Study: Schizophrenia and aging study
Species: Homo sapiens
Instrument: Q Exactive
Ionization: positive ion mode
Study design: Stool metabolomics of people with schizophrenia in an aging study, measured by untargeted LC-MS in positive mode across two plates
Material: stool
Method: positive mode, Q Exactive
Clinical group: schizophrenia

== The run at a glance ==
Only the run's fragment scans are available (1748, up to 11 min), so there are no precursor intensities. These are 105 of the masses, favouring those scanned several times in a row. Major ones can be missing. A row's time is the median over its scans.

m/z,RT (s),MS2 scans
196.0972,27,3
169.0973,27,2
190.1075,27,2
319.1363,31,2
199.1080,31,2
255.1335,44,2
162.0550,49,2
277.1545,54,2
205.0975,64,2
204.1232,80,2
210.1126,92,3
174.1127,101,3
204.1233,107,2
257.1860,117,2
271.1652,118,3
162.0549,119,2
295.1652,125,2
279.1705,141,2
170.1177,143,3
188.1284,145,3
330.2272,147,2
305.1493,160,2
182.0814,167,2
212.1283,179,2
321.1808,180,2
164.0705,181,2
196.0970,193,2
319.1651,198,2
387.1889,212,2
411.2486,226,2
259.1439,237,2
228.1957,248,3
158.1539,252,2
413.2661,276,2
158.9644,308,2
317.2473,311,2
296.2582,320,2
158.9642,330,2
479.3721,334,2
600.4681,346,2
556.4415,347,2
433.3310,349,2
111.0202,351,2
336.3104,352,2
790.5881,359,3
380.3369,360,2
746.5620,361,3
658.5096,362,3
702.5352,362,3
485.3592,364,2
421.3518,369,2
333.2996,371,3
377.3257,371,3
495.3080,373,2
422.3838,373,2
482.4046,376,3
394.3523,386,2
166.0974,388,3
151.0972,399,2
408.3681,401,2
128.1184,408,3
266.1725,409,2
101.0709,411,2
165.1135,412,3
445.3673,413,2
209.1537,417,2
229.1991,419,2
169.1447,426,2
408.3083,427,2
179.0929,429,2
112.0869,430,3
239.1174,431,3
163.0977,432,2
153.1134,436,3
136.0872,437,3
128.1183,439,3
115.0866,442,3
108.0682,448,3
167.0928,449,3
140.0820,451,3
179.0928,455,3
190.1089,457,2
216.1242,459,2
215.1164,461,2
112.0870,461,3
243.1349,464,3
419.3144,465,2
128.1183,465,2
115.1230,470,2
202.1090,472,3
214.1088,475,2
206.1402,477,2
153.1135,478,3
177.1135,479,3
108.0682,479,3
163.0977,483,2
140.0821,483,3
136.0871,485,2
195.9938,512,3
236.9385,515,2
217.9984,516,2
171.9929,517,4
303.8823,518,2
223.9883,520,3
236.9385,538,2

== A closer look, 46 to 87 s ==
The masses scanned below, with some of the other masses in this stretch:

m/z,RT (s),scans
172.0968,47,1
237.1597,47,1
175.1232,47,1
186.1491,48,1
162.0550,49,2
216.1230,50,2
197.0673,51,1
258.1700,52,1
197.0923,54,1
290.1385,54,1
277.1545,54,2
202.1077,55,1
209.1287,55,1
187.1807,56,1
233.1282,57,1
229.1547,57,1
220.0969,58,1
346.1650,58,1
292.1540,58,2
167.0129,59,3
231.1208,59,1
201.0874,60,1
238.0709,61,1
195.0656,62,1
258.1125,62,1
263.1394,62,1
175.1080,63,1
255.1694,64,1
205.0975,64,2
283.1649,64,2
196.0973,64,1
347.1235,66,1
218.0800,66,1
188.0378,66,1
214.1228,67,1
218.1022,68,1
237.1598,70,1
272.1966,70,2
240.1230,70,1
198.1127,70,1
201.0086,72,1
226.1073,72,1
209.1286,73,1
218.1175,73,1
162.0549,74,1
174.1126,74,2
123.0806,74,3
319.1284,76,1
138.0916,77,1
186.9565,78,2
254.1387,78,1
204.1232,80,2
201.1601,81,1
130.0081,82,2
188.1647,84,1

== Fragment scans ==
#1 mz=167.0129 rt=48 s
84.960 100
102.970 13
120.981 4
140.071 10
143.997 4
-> Reads as inorganic or metal-containing ion. (p = 0.80)

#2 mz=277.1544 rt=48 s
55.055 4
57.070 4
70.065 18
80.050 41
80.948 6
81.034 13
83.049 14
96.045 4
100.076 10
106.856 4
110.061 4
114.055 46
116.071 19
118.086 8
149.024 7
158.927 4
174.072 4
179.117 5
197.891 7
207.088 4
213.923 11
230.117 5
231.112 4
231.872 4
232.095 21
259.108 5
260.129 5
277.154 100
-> Ion formula probably C15H21N2O3+. Another ion of the same compound would help confirm this. (p = 0.53).
Peak assignments:
- 55.055 = C4H7+
- 57.070 = C4H9+
- 70.065 = C4H8N+
- 80.050 = C5H6N+ (C10H15NO3 lost)
- 81.034 = C5H5O+ (C10H16N2O2 lost)
- 83.049 = C5H7O+ (C10H14N2O2 lost)
- 96.045 = C5H6NO+ (C10H15NO2 lost)
- 100.076 = C5H10NO+ (C10H11NO2 lost)
- 110.061 = C6H8NO+ (C9H13NO2 lost)
- 114.055 = C5H8NO2+ (C10H13NO lost)
- 116.071 = C5H10NO2+ (C10H11NO lost)
- 118.086 = C5H12NO2+ (C10H9NO lost)
- 149.024 = C8H5O3+ (C7H16N2 lost)
- 179.117 = C10H15N2O+ (C5H6O2 lost)
- 230.117 = C14H16NO2+ (CH5NO lost)
- 231.112 = C13H15N2O2+ (C2H6O lost)
- 260.129 = C15H18NO3+ (NH3 lost)
- 277.154 = C15H21N2O3+ (precursor)

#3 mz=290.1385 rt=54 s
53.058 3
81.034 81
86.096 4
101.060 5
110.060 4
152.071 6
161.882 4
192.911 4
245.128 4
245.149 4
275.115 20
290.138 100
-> Likely formula C16H19NO4 ([M+H]+, ion C16H20NO4+). (p = 0.94).
Peak assignments:
- 81.034 = C5H5O+
- 86.096 = C5H12N+
- 101.060 = C5H9O2+ (C11H11NO2 lost)
- 110.060 = C6H8NO+ (C10H12O3 lost)
- 152.071 = C8H10NO2+ (C8H10O2 lost)
- 275.115 = C15H17NO4+•
- 290.138 = C16H20NO4+ (precursor)
Candidates for C16H19NO4 [M+H]+, with the chance of each:
- COc1cc(C(C)=O)ccc1OCCNCc1ccco1: 0.13
- other: 0.87

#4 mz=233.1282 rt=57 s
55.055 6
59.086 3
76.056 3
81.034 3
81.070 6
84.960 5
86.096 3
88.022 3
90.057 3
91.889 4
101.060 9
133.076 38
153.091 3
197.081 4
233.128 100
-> The ion is C13H17N2O2+. (p = 0.99).
Peak assignments:
- 55.055 = C4H7+ (C9H10N2O2 lost)
- 59.086 = C4H11+ (C9H6N2O2 lost)
- 81.034 = C5H5O+ (C8H12N2O lost)
- 81.070 = C6H9+ (C7H8N2O2 lost)
- 86.096 = C5H12N+ (C8H5NO2 lost)
- 101.060 = C5H9O2+ (C8H8N2 lost)
- 133.076 = C8H9N2+ (C5H8O2 lost)
- 153.091 = C9H13O2+ (C4H4N2 lost)
- 233.128 = C13H17N2O2+ (precursor)
Candidates for C13H16N2O2 [M+H]+, with the chance of each:
- 5-(2-methylbenzimidazol-1-yl)pentanoic acid, Cc1nc2ccccc2n1CCCCC(=O)O: 0.10
- other: 0.90

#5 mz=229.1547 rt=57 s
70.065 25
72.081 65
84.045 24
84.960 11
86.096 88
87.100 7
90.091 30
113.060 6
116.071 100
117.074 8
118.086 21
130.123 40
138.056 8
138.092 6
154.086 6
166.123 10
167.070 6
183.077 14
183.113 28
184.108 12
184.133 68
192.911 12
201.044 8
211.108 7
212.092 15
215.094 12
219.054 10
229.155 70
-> Likely formula C11H20N2O3 ([M+H]+, ion C11H21N2O3+). (p = 0.91).
Peak assignments:
- 70.065 = C4H8N+ (C7H13NO3 lost)
- 72.081 = C4H10N+ (C7H11NO3 lost)
- 84.045 = C4H6NO+ (C7H15NO2 lost)
- 86.096 = C5H12N+ (C6H9NO3 lost)
- 90.091 = C4H12NO+ (C7H9NO2 lost)
- 113.060 = C6H9O2+ (C5H12N2O lost)
- 116.071 = C5H10NO2+ (C6H11NO lost)
- 118.086 = C5H12NO2+ (C6H9NO lost)
- 130.123 = C7H16NO+ (C4H5NO2 lost)
- 138.092 = C8H12NO+ (C3H9NO2 lost)
- 154.086 = C8H12NO2+ (C3H9NO lost)
- 166.123 = C10H16NO+ (CH5NO2 lost)
- 183.113 = C9H15N2O2+ (C2H6O lost)
- 184.133 = C10H18NO2+ (CH3NO lost)
- 229.155 = C11H21N2O3+ (precursor)
Candidates for C11H20N2O3 [M+H]+, with the chance of each:
- Leucylproline, CC(C)CC(N)C(=O)N1CCCC1C(=O)O: 0.14
- other: 0.86

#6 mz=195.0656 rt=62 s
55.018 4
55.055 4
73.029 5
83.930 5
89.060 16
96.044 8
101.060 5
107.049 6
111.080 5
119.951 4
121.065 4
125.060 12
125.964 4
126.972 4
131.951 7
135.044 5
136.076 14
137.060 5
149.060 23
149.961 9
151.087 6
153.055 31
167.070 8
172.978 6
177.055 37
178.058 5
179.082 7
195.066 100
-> Likely formula C10H10O4 ([M+H]+, ion C10H11O4+). (p = 0.97).
Peak assignments:
- 55.018 = C3H3O+ (C7H8O3 lost)
- 55.055 = C4H7+ (C6H4O4 lost)
- 73.029 = C3H5O2+ (C7H6O2 lost)
- 107.049 = C7H7O+ (C3H4O3 lost)
- 111.080 = C7H11O+ (C3O3 lost)
- 121.065 = C8H9O+ (C2H2O3 lost)
- 125.060 = C7H9O2+ (C3H2O2 lost)
- 135.044 = C8H7O2+ (C2H4O2 lost)
- 137.060 = C8H9O2+ (C2H2O2 lost)
- 149.060 = C9H9O2+ (CH2O2 lost)
- 153.055 = C8H9O3+ (C2H2O lost)
- 167.070 = C9H11O3+ (CO lost)
- 177.055 = C10H9O3+ (H2O lost)
- 195.066 = C10H11O4+ (precursor)

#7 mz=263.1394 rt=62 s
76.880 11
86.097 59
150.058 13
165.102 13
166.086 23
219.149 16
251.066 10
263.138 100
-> Losses from the precursor: CO2 to 219.149. Fragments with one fitting formula: 166.086 C9H12NO2+, 165.102 C9H13N2O+, 86.097 C5H12N+. Ranked ion formulas (unconfirmed): C14H19N2O3+ 0.36.

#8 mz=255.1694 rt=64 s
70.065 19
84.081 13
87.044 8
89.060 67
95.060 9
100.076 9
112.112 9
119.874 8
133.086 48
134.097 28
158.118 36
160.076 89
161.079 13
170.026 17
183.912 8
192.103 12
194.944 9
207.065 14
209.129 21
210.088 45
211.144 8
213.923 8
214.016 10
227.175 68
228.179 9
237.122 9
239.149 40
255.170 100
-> Ion formula probably C13H23N2O3+. (p = 0.86).
Peak assignments:
- 70.065 = C4H8N+ (C9H15NO3 lost)
- 84.081 = C5H10N+ (C8H13NO3 lost)
- 87.044 = C4H7O2+ (C9H16N2O lost)
- 95.060 = C5H7N2+ (C8H16O3 lost)
- 100.076 = C5H10NO+ (C8H13NO2 lost)
- 112.112 = C7H14N+ (C6H9NO3 lost)
- 134.097 = C9H12N+ (C4H11NO3 lost)
- 158.118 = C8H16NO2+ (C5H7NO lost)
- 160.076 = C10H10NO+
- 192.103 = C11H14NO2+
- 209.129 = C11H17N2O2+ (C2H6O lost)
- 211.144 = C11H19N2O2+ (C2H4O lost)
- 227.175 = C12H23N2O2+ (CO lost)
- 255.170 = C13H23N2O3+ (precursor)

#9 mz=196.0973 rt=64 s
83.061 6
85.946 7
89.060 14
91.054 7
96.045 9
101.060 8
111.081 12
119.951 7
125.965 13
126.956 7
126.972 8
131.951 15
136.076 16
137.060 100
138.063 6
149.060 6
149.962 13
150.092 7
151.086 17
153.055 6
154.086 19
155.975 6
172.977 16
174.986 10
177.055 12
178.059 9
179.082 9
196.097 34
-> [M+H]+ of C10H13NO3, probably N-Acetyldopamine, CC(=O)NCCc1ccc(O)c(O)c1. (p = 0.73).
Peak assignments:
- 89.060 = C4H9O2+ (C6H5NO lost)
- 91.054 = C7H7+ benzyl/tropylium
- 96.045 = C5H6NO+ (C5H8O2 lost)
- 101.060 = C5H9O2+ (C5H5NO lost)
- 111.081 = C7H11O+ (C3H3NO2 lost)
- 136.076 = C8H10NO+ (C2H4O2 lost)
- 137.060 = C8H9O2+ (piece *CCc1ccc(O)c(O)c1)
- 149.060 = C9H9O2+ (CH5NO lost)
- 150.092 = C9H12NO+ (CH2O2 lost)
- 153.055 = C8H9O3+ (C2H5N lost)
- 154.086 = C8H12NO2+ (C2H2O lost)
- 196.097 = C10H14NO3+ (precursor)
Candidates for C10H13NO3 [M+H]+, with the chance of each:
- N-Acetyldopamine, CC(=O)NCCc1ccc(O)c(O)c1: 0.73
- other: 0.27

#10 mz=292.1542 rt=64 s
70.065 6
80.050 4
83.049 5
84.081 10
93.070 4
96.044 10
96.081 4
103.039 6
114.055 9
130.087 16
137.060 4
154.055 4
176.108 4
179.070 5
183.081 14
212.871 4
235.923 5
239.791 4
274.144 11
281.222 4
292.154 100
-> The ion is C16H22NO4+. (p = 0.99).
Peak assignments:
- 70.065 = C4H8N+
- 80.050 = C5H6N+
- 83.049 = C5H7O+
- 84.081 = C5H10N+
- 93.070 = C7H9+ (C9H13NO4 lost)
- 96.044 = C5H6NO+ (C11H16O3 lost)
- 96.081 = C6H10N+ (C10H12O4 lost)
- 103.039 = C4H7O3+ (C12H15NO lost)
- 114.055 = C5H8NO2+ (C11H14O2 lost)
- 130.087 = C6H12NO2+ (C10H10O2 lost)
- 137.060 = C8H9O2+ (C8H13NO2 lost)
- 176.108 = C11H14NO+ (C5H8O3 lost)
- 179.070 = C10H11O3+ (C6H11NO lost)
- 183.081 = C13H11O+
- 274.144 = C16H20NO3+ (H2O lost)
- 292.154 = C16H22NO4+ (precursor)
Candidates for C16H21NO4 [M+H]+, with the chance of each:
- Befunolol, CC(=O)c1cc2cccc(OCC(O)CNC(C)C)c2o1: 0.41
- other: 0.59

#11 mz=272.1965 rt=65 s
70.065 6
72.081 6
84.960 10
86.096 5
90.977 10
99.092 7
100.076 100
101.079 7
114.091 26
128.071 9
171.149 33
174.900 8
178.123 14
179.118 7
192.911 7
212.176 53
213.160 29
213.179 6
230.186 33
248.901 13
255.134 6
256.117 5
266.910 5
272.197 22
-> Tentatively N-[4-[3-acetamidopropyl(acetyl)amino]butyl]acetamide, CC(=O)NCCCCN(CCCNC(C)=O)C(C)=O (C13H25N3O3, [M+H]+). (p = 0.55). Class: Carboxylic acids and derivatives.
Peak assignments:
- 70.065 = C4H8N+
- 72.081 = C4H10N+
- 86.096 = C5H12N+ (C8H14N2O3 lost)
- 99.092 = C5H11N2+ (C8H15NO3 lost)
- 100.076 = C5H10NO+ (C8H16N2O2 lost)
- 114.091 = C6H12NO+ (C7H14N2O2 lost)
- 128.071 = C6H10NO2+ (C7H16N2O lost)
- 171.149 = C9H19N2O+ (C4H7NO2 lost)
- 178.123 = C11H16NO+
- 179.118 = C10H15N2O+
- 212.176 = C11H22N3O+ (C2H4O2 lost)
- 213.160 = C11H21N2O2+ (C2H5NO lost)
- 230.186 = C11H24N3O2+ (C2H2O lost)
- 272.197 = C13H26N3O3+ (precursor)
Candidates for C13H25N3O3 [M+H]+, with the chance of each:
- N-[4-[3-acetamidopropyl(acetyl)amino]butyl]acetamide, CC(=O)NCCCCN(CCCNC(C)=O)C(C)=O: 0.55
- other: 0.45

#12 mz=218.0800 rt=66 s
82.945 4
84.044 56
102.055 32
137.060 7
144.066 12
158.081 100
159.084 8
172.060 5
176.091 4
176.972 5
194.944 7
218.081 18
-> Comes out with scan 9, and together they fit one molecule, C10H13NO3, as [M+H]+ there and [M+Na]+ here. Without that clue: Fragments with one fitting formula: 144.066 C6H10NO3+, 137.060 C8H9O2+, 102.055 C4H8NO2+, 84.044 C4H6NO+.

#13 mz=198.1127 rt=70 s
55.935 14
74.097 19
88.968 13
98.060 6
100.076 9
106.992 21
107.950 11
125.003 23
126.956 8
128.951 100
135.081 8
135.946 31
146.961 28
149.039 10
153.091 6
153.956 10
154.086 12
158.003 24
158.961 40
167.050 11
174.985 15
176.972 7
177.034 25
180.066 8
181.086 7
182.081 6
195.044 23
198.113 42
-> Fragments with one fitting formula: 154.086 C8H12NO2+, 153.091 C9H13O2+, 135.081 C9H11O+, 100.076 C5H10NO+, 98.060 C5H8NO+, 74.097 C4H12N+.

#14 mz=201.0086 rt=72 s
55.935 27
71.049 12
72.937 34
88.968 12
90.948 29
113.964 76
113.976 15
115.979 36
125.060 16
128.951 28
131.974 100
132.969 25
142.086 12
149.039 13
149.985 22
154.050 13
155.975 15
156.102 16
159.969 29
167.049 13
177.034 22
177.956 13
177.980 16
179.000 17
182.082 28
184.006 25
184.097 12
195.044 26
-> Probably not a sample metabolite as such: iron adduct ion, FeC7H10N2Na+. A better scan would help confirm this. (p = 0.94)

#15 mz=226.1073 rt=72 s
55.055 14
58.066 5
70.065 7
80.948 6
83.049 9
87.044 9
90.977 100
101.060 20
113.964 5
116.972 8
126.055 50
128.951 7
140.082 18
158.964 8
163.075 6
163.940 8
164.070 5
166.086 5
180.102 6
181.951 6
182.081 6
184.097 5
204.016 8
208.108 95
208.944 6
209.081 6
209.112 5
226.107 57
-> The ion is C11H16NO4+. A better scan would help confirm this.

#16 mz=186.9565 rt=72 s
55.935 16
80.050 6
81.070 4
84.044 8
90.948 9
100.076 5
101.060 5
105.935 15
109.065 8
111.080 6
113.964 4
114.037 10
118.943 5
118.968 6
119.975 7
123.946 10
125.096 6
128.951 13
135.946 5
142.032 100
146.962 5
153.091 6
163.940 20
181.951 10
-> Reads as inorganic or metal-containing ion. (p = 0.80)

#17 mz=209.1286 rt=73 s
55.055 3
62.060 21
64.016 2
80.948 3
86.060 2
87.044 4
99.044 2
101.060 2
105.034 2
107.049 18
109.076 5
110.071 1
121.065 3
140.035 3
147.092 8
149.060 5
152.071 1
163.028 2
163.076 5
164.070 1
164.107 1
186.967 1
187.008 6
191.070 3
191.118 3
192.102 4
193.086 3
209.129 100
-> The ion is C11H17N2O2+. (p = 0.95).
Peak assignments:
- 55.055 = C4H7+ (C7H10N2O2 lost)
- 62.060 = C2H8NO+ (C9H9NO lost)
- 86.060 = C4H8NO+ (C7H9NO lost)
- 87.044 = C4H7O2+ (C7H10N2 lost)
- 99.044 = C5H7O2+ (C6H10N2 lost)
- 101.060 = C5H9O2+ (C6H8N2 lost)
- 105.034 = C7H5O+ (C4H12N2O lost)
- 107.049 = C7H7O+ (C4H10N2O lost)
- 109.076 = C6H9N2+ (C5H8O2 lost)
- 121.065 = C8H9O+ (C3H8N2O lost)
- 147.092 = C9H11N2+ (C2H6O2 lost)
- 149.060 = C9H9O2+ (C2H8N2 lost)
- 152.071 = C8H10NO2+ (C3H7N lost)
- 163.076 = C10H11O2+ (CH6N2 lost)
- 164.070 = C9H10NO2+ (C2H7N lost)
- 164.107 = C10H14NO+ (CH3NO lost)
- 191.118 = C11H15N2O+ (H2O lost)
- 192.102 = C11H14NO2+ (NH3 lost)
- 209.129 = C11H17N2O2+ (precursor)

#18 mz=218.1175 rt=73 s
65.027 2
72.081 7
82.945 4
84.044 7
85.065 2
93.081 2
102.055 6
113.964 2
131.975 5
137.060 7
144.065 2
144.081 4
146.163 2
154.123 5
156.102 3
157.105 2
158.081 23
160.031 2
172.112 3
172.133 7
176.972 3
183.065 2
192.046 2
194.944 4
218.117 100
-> Ion formula probably C13H16NO2+. A better scan would help confirm this.

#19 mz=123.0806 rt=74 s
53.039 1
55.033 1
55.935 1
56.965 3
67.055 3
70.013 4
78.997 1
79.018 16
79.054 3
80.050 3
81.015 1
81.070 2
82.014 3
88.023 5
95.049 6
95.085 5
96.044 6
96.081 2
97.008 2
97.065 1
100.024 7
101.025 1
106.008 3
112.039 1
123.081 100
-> Likely formula C8H10O ([M+H]+, ion C8H11O+).

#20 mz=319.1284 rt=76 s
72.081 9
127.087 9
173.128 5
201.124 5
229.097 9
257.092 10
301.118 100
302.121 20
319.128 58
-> Ion formula probably C16H19N2O5+. (p = 0.81).
Peak assignments:
- 72.081 = C4H10N+
- 127.087 = C6H11N2O+ (C10H8O4 lost)
- 229.097 = C13H13N2O2+ (C3H6O3 lost)
- 257.092 = C14H13N2O3+ (C2H6O2 lost)
- 301.118 = C16H17N2O4+ (H2O lost)
- 319.128 = C16H19N2O5+ (precursor)
Candidates for C16H18N2O5 [M+H]+, with the chance of each:
- OCc1cc2c([nH]c3ccccc32)c(C(O)C(O)C(O)CO)n1: 0.09
- 1-(1H-perimidin-2-yl)pentane-1,2,3,4,5-pentol, OCC(O)C(O)C(O)C(O)C1=Nc2cccc3cccc(c23)N1: 0.05
- other: 0.86

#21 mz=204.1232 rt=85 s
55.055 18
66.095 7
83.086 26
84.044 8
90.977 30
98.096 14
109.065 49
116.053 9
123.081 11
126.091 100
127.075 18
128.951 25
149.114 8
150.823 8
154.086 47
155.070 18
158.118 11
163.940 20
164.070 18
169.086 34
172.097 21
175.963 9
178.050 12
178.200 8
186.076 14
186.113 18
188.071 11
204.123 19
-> The ion is C9H18NO4+. (p = 0.99).
Peak assignments:
- 55.055 = C4H7+ (C5H11NO4 lost)
- 83.086 = C6H11+ (C3H7NO4 lost)
- 84.044 = C4H6NO+ (C5H12O3 lost)
- 98.096 = C6H12N+ (C3H6O4 lost)
- 109.065 = C7H9O+
- 123.081 = C8H11O+
- 126.091 = C7H12NO+ (C2H6O3 lost)
- 127.075 = C7H11O2+ (C2H7NO2 lost)
- 154.086 = C8H12NO2+
- 155.070 = C8H11O3+
- 158.118 = C8H16NO2+ (CH2O2 lost)
- 169.086 = C9H13O3+ (H2O + NH3 lost)
- 172.097 = C8H14NO3+ (CH4O lost)
- 186.113 = C9H16NO3+ (H2O lost)
- 204.123 = C9H18NO4+ (precursor)

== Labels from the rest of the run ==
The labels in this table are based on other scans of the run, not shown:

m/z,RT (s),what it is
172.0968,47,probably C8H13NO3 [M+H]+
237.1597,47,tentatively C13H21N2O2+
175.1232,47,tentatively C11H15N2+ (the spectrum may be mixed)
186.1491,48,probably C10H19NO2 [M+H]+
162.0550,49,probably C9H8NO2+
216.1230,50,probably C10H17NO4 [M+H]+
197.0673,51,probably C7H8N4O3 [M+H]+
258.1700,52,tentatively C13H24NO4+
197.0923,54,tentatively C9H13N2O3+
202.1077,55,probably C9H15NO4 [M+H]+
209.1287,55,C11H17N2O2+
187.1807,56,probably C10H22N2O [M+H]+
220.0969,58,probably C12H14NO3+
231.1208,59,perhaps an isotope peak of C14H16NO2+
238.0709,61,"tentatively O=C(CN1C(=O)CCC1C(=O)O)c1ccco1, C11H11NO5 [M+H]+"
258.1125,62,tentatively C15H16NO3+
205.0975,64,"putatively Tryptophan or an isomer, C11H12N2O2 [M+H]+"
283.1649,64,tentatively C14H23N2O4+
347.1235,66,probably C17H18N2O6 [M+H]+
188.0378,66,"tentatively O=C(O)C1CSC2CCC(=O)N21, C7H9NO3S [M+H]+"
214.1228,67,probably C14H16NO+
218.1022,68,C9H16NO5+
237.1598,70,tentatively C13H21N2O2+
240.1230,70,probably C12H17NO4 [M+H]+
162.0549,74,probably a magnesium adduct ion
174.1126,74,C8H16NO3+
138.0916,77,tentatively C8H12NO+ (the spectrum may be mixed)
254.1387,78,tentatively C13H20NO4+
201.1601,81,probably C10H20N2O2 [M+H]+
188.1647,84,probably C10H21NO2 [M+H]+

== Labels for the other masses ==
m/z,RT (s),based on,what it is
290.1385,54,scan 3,probably C16H19NO4 [M+H]+
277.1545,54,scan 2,tentatively C15H21N2O3+
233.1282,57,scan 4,C13H17N2O2+
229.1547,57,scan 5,probably C11H20N2O3 [M+H]+
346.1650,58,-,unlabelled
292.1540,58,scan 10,C16H22NO4+
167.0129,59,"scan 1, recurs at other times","probably an inorganic or metal-containing ion (perhaps background, or a peak's tail)"
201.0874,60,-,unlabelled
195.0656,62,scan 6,probably C10H10O4 [M+H]+
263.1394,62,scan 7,unlabelled
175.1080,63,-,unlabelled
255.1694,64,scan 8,tentatively C13H23N2O3+
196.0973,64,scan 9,"likely N-Acetyldopamine, C10H13NO3 [M+H]+"
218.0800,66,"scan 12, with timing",probably [M+Na]+ of the molecule that gives 196.0973 (likely N-Acetyldopamine)
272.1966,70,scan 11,"tentatively N-[4-[3-acetamidopropyl(acetyl)amino]butyl]acetamide, C13H25N3O3 [M+H]+"
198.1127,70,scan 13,unlabelled
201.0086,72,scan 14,probably an iron adduct ion
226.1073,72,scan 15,probably C11H16NO4+
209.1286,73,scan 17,C11H17N2O2+
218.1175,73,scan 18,tentatively C13H16NO2+
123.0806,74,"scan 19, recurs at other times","probably C8H10O [M+H]+ (perhaps background, or a peak's tail)"
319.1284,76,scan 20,tentatively C16H19N2O5+
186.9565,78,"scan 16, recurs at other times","probably an inorganic or metal-containing ion (perhaps background, or a peak's tail)"
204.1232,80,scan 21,C9H18NO4+
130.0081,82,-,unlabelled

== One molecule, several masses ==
- At 64 s, 2 masses probably come from one molecule, likely N-Acetyldopamine (C10H13NO3): 196.0973 [M+H]+ and 218.0800 [M+Na]+.